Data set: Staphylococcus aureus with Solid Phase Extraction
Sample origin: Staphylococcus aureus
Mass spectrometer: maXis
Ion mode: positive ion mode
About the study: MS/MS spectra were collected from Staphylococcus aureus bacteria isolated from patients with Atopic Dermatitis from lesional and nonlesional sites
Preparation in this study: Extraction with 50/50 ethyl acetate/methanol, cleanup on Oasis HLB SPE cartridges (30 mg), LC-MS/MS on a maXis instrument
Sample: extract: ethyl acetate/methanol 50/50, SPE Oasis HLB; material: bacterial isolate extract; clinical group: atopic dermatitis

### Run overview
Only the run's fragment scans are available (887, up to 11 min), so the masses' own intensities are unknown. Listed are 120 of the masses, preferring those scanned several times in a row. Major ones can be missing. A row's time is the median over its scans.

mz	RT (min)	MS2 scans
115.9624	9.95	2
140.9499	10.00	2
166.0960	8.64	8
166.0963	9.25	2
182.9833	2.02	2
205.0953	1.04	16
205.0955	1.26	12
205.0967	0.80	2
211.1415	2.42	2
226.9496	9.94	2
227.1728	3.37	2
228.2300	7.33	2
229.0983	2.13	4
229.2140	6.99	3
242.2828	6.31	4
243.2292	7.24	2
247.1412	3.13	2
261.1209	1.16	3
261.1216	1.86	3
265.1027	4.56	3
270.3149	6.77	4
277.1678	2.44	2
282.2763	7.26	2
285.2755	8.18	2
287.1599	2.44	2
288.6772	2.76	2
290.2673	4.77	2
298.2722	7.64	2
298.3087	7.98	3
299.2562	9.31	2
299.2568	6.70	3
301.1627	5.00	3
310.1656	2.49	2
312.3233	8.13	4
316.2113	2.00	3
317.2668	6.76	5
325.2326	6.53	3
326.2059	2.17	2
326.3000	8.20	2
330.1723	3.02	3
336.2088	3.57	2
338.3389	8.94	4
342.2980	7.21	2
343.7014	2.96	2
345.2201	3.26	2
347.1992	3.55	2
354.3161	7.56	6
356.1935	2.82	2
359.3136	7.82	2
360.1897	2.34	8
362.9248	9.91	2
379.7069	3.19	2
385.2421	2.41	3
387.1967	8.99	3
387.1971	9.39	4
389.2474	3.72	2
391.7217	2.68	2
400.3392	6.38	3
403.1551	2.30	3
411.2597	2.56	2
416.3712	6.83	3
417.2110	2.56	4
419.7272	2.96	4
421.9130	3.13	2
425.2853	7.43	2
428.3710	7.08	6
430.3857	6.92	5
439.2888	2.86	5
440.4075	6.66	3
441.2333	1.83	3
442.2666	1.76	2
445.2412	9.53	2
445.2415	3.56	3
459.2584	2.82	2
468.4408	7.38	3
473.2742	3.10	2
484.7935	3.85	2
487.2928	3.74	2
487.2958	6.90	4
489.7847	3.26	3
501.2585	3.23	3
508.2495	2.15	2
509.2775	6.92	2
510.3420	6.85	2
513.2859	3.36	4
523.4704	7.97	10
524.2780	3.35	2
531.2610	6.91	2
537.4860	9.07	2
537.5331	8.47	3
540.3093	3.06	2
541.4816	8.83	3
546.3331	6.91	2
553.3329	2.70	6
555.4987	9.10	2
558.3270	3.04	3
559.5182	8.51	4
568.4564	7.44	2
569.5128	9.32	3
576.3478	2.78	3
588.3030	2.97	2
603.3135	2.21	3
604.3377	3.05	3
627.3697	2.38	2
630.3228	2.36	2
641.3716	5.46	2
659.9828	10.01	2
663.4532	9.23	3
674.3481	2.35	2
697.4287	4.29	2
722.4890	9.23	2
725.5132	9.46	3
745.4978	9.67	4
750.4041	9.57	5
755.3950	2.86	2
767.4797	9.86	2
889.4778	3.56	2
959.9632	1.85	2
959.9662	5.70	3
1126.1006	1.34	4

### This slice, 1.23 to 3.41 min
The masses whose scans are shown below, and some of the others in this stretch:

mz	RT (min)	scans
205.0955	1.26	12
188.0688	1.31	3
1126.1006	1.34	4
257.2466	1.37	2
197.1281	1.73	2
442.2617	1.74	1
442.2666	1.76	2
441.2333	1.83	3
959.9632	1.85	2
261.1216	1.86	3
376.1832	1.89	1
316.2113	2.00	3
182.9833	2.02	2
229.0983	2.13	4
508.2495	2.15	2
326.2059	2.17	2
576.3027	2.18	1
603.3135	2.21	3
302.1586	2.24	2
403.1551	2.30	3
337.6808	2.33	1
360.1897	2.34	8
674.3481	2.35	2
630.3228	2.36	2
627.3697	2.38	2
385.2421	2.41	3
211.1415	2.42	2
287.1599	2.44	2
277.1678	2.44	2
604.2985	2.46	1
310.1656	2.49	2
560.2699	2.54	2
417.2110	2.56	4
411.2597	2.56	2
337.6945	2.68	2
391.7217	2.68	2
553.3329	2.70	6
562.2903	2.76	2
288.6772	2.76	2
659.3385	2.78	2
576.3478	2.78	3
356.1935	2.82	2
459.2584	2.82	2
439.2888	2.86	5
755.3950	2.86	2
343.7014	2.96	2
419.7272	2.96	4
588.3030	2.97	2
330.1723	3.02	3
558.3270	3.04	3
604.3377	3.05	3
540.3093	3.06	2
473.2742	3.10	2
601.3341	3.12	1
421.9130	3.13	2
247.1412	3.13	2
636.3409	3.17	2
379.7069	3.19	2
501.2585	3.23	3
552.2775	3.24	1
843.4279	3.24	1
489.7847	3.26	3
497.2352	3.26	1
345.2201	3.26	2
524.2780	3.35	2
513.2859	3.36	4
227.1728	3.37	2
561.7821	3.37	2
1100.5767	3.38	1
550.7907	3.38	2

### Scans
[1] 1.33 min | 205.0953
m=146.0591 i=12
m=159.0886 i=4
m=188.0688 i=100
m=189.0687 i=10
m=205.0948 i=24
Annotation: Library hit: Tryptophan; C11H12N2O2; [M+H]+; NC(Cc1c[nH]c2ccccc12)C(=O)O.

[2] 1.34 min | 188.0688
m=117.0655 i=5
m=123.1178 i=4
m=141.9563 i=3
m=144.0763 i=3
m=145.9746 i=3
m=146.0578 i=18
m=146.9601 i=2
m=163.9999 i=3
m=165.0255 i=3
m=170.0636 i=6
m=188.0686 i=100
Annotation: Appears at about the same time as scan 1, and the two masses fit one molecule, C11H12N2O2, as [M+H]+ there and [M+H-NH3]+ here. So this ion is probably C11H10NO2+.

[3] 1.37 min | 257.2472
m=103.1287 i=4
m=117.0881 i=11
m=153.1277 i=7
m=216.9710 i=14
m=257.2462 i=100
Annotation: Ion formula C16H33O2+; adduct and structure open. A better scan would help confirm this.

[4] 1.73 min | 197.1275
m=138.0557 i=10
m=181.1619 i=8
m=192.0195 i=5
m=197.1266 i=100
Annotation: Best ion formula, uncertain: C10H17N2O2+. A better scan would help confirm this.

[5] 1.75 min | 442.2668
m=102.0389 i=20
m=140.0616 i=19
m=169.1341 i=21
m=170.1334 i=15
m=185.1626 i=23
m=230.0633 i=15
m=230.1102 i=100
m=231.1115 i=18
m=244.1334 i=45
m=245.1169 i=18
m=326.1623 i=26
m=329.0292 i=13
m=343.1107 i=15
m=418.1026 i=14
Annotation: Likely formula C20H35N5O6 ([M+H]+, ion C20H36N5O6+). A better scan would help confirm this. (p = 0.75).
Chance of each structure for C20H35N5O6 [M+H]+: CCC(C)C(N)C(=O)NC(C(=O)N1CCCC1C(=O)NC(CC(N)=O)C(=O)O)C(C)C (in silico) (8%); CC(C)CC(N)C(=O)NC(C(=O)N1CCCC1C(=O)NC(CC(N)=O)C(=O)O)C(C)C (in silico) (4%); something else (88%)

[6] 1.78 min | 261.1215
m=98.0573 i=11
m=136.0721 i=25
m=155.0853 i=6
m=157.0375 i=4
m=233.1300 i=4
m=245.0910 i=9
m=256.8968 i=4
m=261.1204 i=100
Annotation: Likely formula C14H16N2O3 ([M+H]+, ion C14H17N2O3+).

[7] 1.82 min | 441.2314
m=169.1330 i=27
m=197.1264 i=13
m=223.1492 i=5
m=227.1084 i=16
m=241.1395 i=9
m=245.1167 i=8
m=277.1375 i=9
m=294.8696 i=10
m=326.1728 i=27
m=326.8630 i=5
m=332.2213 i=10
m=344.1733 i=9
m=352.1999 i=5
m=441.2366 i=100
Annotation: Likely formula C20H32N4O7 ([M+H]+, ion C20H33N4O7+). A better scan would help confirm this. (p = 0.86)

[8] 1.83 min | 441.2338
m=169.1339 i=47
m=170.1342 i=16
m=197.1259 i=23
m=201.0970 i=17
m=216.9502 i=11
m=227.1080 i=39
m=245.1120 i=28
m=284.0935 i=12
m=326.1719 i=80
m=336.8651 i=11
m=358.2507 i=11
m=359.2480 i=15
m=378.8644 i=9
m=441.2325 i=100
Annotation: Likely formula C20H32N4O7 ([M+H]+, ion C20H33N4O7+). A better scan would help confirm this. (p = 0.87)

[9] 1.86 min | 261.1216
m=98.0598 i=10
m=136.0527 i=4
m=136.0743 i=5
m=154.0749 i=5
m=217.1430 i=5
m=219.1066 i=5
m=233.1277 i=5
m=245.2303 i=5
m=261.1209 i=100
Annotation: Losses from the precursor: CO to 233.1277. Fragment formulas: 136.0743 C8H10NO+, 98.0598 C5H8NO+. Likely formula C14H16N2O3 ([M+H]+, ion C14H17N2O3+). (p = 0.88).
Chance of each structure for C14H16N2O3 [M+H]+: cyclo(tyrosyl-prolyl), O=C1NC(Cc2ccc(O)cc2)C(=O)N2CCCC12 (13%); something else (87%)

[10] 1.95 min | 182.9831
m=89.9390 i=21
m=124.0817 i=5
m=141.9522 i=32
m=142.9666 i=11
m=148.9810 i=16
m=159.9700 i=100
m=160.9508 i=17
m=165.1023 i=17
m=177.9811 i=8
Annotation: Likely inorganic or metal-containing ion. A better scan would help confirm this. (p = 0.76)

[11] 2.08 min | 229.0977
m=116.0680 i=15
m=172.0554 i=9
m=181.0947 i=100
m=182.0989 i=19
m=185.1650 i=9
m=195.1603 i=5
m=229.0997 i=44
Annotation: Losses from the precursor: CH4S to 181.0947. [M+H]+ of C10H16N2O2S; a weak lead is cyclo(methionylpropyl), CSCCC1NC(=O)C2CCCN2C1=O or something close to it. (p = 0.58)

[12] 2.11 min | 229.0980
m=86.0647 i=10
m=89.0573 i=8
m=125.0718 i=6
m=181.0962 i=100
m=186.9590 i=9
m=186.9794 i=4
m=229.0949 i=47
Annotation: Losses from the precursor: CH4S to 181.0962. [M+H]+ of C10H16N2O2S; a weak lead is cyclo(methionylpropyl), CSCCC1NC(=O)C2CCCN2C1=O or something close to it. (p = 0.58) Likely class: Carboxylic acids and derivatives. A better scan would help confirm this.

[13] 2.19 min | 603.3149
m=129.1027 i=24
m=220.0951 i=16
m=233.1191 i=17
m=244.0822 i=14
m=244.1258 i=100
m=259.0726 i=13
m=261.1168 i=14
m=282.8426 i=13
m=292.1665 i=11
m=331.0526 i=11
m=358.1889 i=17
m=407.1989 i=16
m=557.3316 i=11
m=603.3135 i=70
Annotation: Best ion formula, uncertain: C29H43N6O8+. A better scan would help confirm this. (p = 0.72).
Chance of each structure for C29H42N6O8 [M+H]+: CC(C)C(N)C(=O)N1CCCC1C(=O)NC(Cc1ccc(O)cc1)C(=O)N1CCCC1C(=O)NC(CCC(N)=O)C(=O)O (24%); something else (76%)

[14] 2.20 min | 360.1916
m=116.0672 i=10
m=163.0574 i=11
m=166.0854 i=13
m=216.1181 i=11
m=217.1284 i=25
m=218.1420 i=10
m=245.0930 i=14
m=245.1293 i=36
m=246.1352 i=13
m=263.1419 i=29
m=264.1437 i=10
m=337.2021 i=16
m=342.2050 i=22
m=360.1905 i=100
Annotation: [M+H]+ of C19H25N3O4; a weak lead is Pro-Phe-Pro, O=C(NC(Cc1ccccc1)C(=O)N1CCCC1C(=O)O)C1CCCN1 or something close to it. A better scan would help confirm this. (p = 0.65)

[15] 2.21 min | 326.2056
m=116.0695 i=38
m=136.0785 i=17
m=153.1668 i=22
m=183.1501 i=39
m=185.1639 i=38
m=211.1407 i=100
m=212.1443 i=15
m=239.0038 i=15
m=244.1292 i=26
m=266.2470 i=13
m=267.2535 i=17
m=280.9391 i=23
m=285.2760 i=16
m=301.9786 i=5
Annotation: Best ion formula, uncertain: C16H28N3O4+. A better scan would help confirm this. Much of the strong signal is not assigned to this ion.

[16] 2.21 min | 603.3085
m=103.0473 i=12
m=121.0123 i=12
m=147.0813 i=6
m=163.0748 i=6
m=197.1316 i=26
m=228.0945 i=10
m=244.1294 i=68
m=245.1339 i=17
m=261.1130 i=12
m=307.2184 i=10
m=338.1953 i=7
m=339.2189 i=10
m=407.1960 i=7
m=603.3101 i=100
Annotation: [M+H]+ of C29H42N6O8; a weak lead is CC(C)C(N)C(=O)N1CCCC1C(=O)NC(Cc1ccc(O)cc1)C(=O)N1CCCC1C(=O)NC(CCC(N)=O)C(=O)O or something close to it. A better scan would help confirm this. (p = 0.61)

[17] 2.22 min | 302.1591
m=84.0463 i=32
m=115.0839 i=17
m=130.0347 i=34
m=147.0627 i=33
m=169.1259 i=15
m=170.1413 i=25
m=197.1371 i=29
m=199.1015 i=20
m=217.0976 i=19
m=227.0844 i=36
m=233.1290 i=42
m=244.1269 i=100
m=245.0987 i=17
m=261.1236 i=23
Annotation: Best ion formula, uncertain: C14H24NO6+. A better scan would help confirm this. Much of the strong signal is not assigned to this ion.

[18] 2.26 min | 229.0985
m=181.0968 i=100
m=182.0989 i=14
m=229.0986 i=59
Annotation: Losses from the precursor: CH4S to 181.0968. [M+H]+ of C10H16N2O2S; a weak lead is cyclo(methionylpropyl), CSCCC1NC(=O)C2CCCN2C1=O or something close to it. (p = 0.58)

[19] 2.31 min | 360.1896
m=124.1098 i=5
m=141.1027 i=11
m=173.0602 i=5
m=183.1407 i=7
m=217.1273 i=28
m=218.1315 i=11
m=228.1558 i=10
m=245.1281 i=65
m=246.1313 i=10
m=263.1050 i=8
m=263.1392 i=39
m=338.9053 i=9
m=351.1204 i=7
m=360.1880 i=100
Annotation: [M+H]+ of C19H25N3O4; a weak lead is Pro-Phe-Pro, O=C(NC(Cc1ccccc1)C(=O)N1CCCC1C(=O)O)C1CCCN1 or something close to it. (p = 0.66) Likely class: Polypeptides.

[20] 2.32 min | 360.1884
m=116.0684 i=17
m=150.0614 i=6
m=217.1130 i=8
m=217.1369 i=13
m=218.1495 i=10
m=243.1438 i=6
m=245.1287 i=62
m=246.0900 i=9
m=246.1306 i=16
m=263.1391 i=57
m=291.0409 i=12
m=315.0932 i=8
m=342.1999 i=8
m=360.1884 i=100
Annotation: Likely formula C19H25N3O4 ([M+H]+, ion C19H26N3O4+). A better scan would help confirm this. (p = 0.71).
Chance of each structure for C19H25N3O4 [M+H]+: Pro-Phe-Pro, O=C(NC(Cc1ccccc1)C(=O)N1CCCC1C(=O)O)C1CCCN1 (28%); Phe-Pro-Pro, NC(Cc1ccccc1)C(=O)N1CCCC1C(=O)N1CCCC1C(=O)O (3%); Pro-Pro-Phe, O=C(O)C(Cc1ccccc1)NC(=O)C1CCCN1C(=O)C1CCCN1 (3%); something else (66%)

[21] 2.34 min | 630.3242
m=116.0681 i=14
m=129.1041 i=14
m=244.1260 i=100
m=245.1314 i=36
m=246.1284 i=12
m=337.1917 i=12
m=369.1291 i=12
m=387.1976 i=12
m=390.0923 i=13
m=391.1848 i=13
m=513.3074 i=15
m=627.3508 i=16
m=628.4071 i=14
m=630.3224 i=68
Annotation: Likely formula C30H43N7O8 ([M+H]+, ion C30H44N7O8+). (p = 0.91). Likely class: Polypeptides. A better scan would help confirm this.
Chance of each structure for C30H43N7O8 [M+H]+: NCCCCC(NC(=O)C1CCC(=O)N1)C(=O)NC(Cc1ccccc1)C(=O)N1CCCC1C(=O)NC(CCC(N)=O)C(=O)O (in silico) (21%); something else (79%)

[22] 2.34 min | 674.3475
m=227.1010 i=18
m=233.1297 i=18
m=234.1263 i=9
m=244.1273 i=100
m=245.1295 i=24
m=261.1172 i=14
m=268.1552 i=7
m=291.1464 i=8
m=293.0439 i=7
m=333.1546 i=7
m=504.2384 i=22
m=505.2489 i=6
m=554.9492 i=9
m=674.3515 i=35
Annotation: Assigned product ions: 505.2489 C26H37N2O8+, 234.1263 C17H16N+. Best ion formula, uncertain: C32H48N7O9+. (p = 0.58).
Chance of each structure for C32H47N7O9 [M+H]+: CC(N)C(=O)NC(C(=O)N1CCCC1C(=O)NC(Cc1ccc(O)cc1)C(=O)N1CCCC1C(=O)NC(CCC(N)=O)C(=O)O)C(C)C (21%); something else (79%)

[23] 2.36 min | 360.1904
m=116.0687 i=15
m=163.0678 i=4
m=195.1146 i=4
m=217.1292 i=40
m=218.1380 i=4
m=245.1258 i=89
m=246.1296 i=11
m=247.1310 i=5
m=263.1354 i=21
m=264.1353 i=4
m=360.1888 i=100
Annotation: Assigned product ions: 263.1354 C14H19N2O3+, 245.1258 C14H17N2O2+, 116.0687 C5H10NO2+. [M+H]+ of C19H25N3O4; a weak lead is Pro-Phe-Pro, O=C(NC(Cc1ccccc1)C(=O)N1CCCC1C(=O)O)C1CCCN1 or something close to it. (p = 0.69) Likely class: Polypeptides.

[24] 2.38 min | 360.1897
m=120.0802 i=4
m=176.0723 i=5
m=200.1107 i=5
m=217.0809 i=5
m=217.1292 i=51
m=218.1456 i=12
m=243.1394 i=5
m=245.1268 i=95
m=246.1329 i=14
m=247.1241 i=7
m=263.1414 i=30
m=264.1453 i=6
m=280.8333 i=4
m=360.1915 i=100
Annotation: [M+H]+ of C19H25N3O4; a weak lead is Pro-Phe-Pro, O=C(NC(Cc1ccccc1)C(=O)N1CCCC1C(=O)O)C1CCCN1 or something close to it. (p = 0.68) Likely class: Polypeptides.

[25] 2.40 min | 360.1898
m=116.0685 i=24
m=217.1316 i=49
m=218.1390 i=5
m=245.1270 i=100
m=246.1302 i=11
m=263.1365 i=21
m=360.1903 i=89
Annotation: [M+H]+ of C19H25N3O4; probably Pro-Phe-Pro, O=C(NC(Cc1ccccc1)C(=O)N1CCCC1C(=O)O)C1CCCN1 or a near isomer. (p = 0.70) Likely class: Polypeptides.

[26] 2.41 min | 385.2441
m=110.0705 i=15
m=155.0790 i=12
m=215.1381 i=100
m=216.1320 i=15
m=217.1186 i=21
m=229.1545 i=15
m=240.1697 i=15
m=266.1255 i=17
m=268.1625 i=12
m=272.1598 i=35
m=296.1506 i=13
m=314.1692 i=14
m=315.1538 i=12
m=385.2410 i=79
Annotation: Likely formula C18H32N4O5 ([M+H]+, ion C18H33N4O5+). (p = 0.92). Likely class: Polypeptides. A better scan would help confirm this.
Chance of each structure for C18H32N4O5 [M+H]+: CCC(C)C(N)C(=O)NCC(=O)N1CCCC1C(=O)NC(C(=O)O)C(C)C (in silico) (6%); CC(C)CC(N)C(=O)NCC(=O)N1CCCC1C(=O)NC(C(=O)O)C(C)C (in silico) (6%); something else (88%)

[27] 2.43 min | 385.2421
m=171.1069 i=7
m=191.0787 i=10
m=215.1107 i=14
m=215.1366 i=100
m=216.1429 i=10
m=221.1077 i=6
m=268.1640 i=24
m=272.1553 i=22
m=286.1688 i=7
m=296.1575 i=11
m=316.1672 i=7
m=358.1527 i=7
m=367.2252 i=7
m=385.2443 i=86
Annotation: Likely formula C18H32N4O5 ([M+H]+, ion C18H33N4O5+). (p = 0.92). Likely class: Polypeptides. A better scan would help confirm this.
Chance of each structure for C18H32N4O5 [M+H]+: CCC(C)C(N)C(=O)NCC(=O)N1CCCC1C(=O)NC(C(=O)O)C(C)C (in silico) (6%); CC(C)CC(N)C(=O)NCC(=O)N1CCCC1C(=O)NC(C(=O)O)C(C)C (in silico) (6%); something else (88%)

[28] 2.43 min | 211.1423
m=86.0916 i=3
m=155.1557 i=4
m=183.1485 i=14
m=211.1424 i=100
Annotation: Losses from the precursor: CO to 183.1485. Likely formula C11H18N2O2 ([M+H]+, ion C11H19N2O2+). (p = 0.84) Likely class: Carboxylic acids and derivatives.

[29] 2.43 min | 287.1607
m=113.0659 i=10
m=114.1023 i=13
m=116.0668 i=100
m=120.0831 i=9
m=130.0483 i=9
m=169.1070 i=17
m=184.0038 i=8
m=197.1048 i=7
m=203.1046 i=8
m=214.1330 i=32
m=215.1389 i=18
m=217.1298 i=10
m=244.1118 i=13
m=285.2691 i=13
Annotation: Best ion formula, uncertain: C13H23N2O5+. A better scan would help confirm this.

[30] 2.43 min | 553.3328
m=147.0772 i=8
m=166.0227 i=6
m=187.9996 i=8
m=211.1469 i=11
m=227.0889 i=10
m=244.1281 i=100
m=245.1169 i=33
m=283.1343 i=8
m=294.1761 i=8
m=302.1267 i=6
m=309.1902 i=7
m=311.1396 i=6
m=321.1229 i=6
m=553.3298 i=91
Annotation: Best ion formula, uncertain: C26H45N6O7+. A better scan would help confirm this. (p = 0.73).
Chance of each structure for C26H44N6O7 [M+H]+: CC(C)CC(N)C(=O)N1CCCC1C(=O)NC(C(=O)N1CCCC1C(=O)NC(CCC(N)=O)C(=O)O)C(C)C (27%); something else (73%)

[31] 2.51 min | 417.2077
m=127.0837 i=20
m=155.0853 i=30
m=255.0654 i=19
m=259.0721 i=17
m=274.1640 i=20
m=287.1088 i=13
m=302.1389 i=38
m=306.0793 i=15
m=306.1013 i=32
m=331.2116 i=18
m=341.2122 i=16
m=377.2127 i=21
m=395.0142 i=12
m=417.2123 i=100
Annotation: Likely formula C21H28N4O5 ([M+H]+, ion C21H29N4O5+). (p = 0.86). Likely class: Polypeptides. A better scan would help confirm this.
Chance of each structure for C21H28N4O5 [M+H]+: NCC(=O)N1CCCC1C(=O)NC(Cc1ccccc1)C(=O)N1CCCC1C(=O)O (in silico) (13%); something else (87%)

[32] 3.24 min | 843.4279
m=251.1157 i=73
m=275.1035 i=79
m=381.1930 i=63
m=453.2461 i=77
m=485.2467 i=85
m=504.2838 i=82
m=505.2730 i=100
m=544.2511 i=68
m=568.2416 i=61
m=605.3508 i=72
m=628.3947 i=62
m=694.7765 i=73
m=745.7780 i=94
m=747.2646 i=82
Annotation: Best ion formula, uncertain: C38H60N8NaO12+. This ion alone may not settle the call. (p = 0.73)

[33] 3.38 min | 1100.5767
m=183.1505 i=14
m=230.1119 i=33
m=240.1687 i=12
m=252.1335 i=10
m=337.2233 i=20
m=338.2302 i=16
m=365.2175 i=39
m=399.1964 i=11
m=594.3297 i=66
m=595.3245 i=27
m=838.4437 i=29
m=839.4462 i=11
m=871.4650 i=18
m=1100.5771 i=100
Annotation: Best ion formula, uncertain: C55H78N11O13+. (p = 0.59).
Chance of each structure for C55H77N11O13 [M+H]+: CCC(C)C(NC(=O)C1CCCN1C(=O)CNC(=O)C1CCCN1C(=O)C(Cc1ccccc1)NC(=O)C1CCCN1C(=O)C(Cc1ccc(O)cc1)NC(=O)C(N)C(C)C)C(=O)N1CCCC1C(=O)NC(CC(N)=O)C(=O)O (21%); something else (79%)

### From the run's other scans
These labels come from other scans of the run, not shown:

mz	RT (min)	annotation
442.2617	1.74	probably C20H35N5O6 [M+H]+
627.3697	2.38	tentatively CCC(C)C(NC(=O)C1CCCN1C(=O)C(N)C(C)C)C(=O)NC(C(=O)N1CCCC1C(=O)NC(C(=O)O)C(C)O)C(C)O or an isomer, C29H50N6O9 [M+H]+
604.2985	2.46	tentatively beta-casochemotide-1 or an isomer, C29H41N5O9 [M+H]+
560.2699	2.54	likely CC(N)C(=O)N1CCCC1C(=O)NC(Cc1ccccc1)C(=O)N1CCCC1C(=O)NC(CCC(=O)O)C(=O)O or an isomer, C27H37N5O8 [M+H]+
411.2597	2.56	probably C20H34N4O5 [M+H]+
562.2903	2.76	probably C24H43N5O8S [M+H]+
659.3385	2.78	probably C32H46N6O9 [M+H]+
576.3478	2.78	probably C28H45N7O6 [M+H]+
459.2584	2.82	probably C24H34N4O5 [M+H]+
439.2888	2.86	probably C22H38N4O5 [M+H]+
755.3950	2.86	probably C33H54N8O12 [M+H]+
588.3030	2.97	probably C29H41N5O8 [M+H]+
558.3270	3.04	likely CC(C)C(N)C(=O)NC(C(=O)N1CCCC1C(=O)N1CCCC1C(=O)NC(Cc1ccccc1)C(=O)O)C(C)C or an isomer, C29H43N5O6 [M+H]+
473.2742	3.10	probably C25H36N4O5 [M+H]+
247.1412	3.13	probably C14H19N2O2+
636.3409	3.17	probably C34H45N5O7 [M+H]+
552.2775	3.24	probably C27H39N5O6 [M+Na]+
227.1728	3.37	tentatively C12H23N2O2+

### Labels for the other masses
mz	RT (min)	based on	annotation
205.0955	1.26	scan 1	putatively Tryptophan, C11H12N2O2 [M+H]+
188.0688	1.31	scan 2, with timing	probably [M+H-NH3]+ of the molecule that gives 205.0955 (putatively Tryptophan)
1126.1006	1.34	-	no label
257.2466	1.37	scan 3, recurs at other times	probably C16H33O2+ (perhaps background, or a peak's tail)
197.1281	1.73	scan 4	tentatively C10H17N2O2+
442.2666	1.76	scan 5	probably C20H35N5O6 [M+H]+
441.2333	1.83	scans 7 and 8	probably C20H32N4O7 [M+H]+
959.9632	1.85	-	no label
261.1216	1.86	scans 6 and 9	probably C14H16N2O3 [M+H]+
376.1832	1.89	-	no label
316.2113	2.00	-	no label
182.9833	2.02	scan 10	probably an inorganic or metal-containing ion
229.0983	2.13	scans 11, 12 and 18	tentatively cyclo(methionylpropyl) or an isomer, C10H16N2O2S [M+H]+
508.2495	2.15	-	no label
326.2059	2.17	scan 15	tentatively C16H28N3O4+ (the spectrum may be mixed)
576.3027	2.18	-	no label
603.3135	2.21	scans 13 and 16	tentatively CC(C)C(N)C(=O)N1CCCC1C(=O)NC(Cc1ccc(O)cc1)C(=O)N1CCCC1C(=O)NC(CCC(N)=O)C(=O)O or an isomer, C29H42N6O8 [M+H]+
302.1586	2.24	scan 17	tentatively C14H24NO6+ (the spectrum may be mixed)
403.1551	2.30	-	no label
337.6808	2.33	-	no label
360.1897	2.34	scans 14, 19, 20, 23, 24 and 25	likely Pro-Phe-Pro or an isomer, C19H25N3O4 [M+H]+
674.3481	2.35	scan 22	tentatively C32H48N7O9+
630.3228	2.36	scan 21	probably C30H43N7O8 [M+H]+
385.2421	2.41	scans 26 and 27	probably C18H32N4O5 [M+H]+
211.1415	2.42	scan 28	probably C11H18N2O2 [M+H]+
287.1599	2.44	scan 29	tentatively C13H23N2O5+
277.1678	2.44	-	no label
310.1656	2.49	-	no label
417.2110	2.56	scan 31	probably C21H28N4O5 [M+H]+
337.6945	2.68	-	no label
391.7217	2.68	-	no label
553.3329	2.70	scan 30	tentatively C26H45N6O7+
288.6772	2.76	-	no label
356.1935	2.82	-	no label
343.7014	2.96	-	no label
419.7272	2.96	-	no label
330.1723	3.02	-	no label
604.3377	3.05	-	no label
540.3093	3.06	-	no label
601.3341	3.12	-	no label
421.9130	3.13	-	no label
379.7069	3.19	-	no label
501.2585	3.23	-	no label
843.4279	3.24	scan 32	tentatively C38H60N8NaO12+
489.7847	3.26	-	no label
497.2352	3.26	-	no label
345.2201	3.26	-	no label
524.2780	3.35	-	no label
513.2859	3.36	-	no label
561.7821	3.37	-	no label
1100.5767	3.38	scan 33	tentatively C55H78N11O13+
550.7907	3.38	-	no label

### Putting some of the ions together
- At 1.26 min, 2 masses probably come from one molecule, putatively Tryptophan (C11H12N2O2): 205.0955 [M+H]+ and 188.0688 [M+H-NH3]+.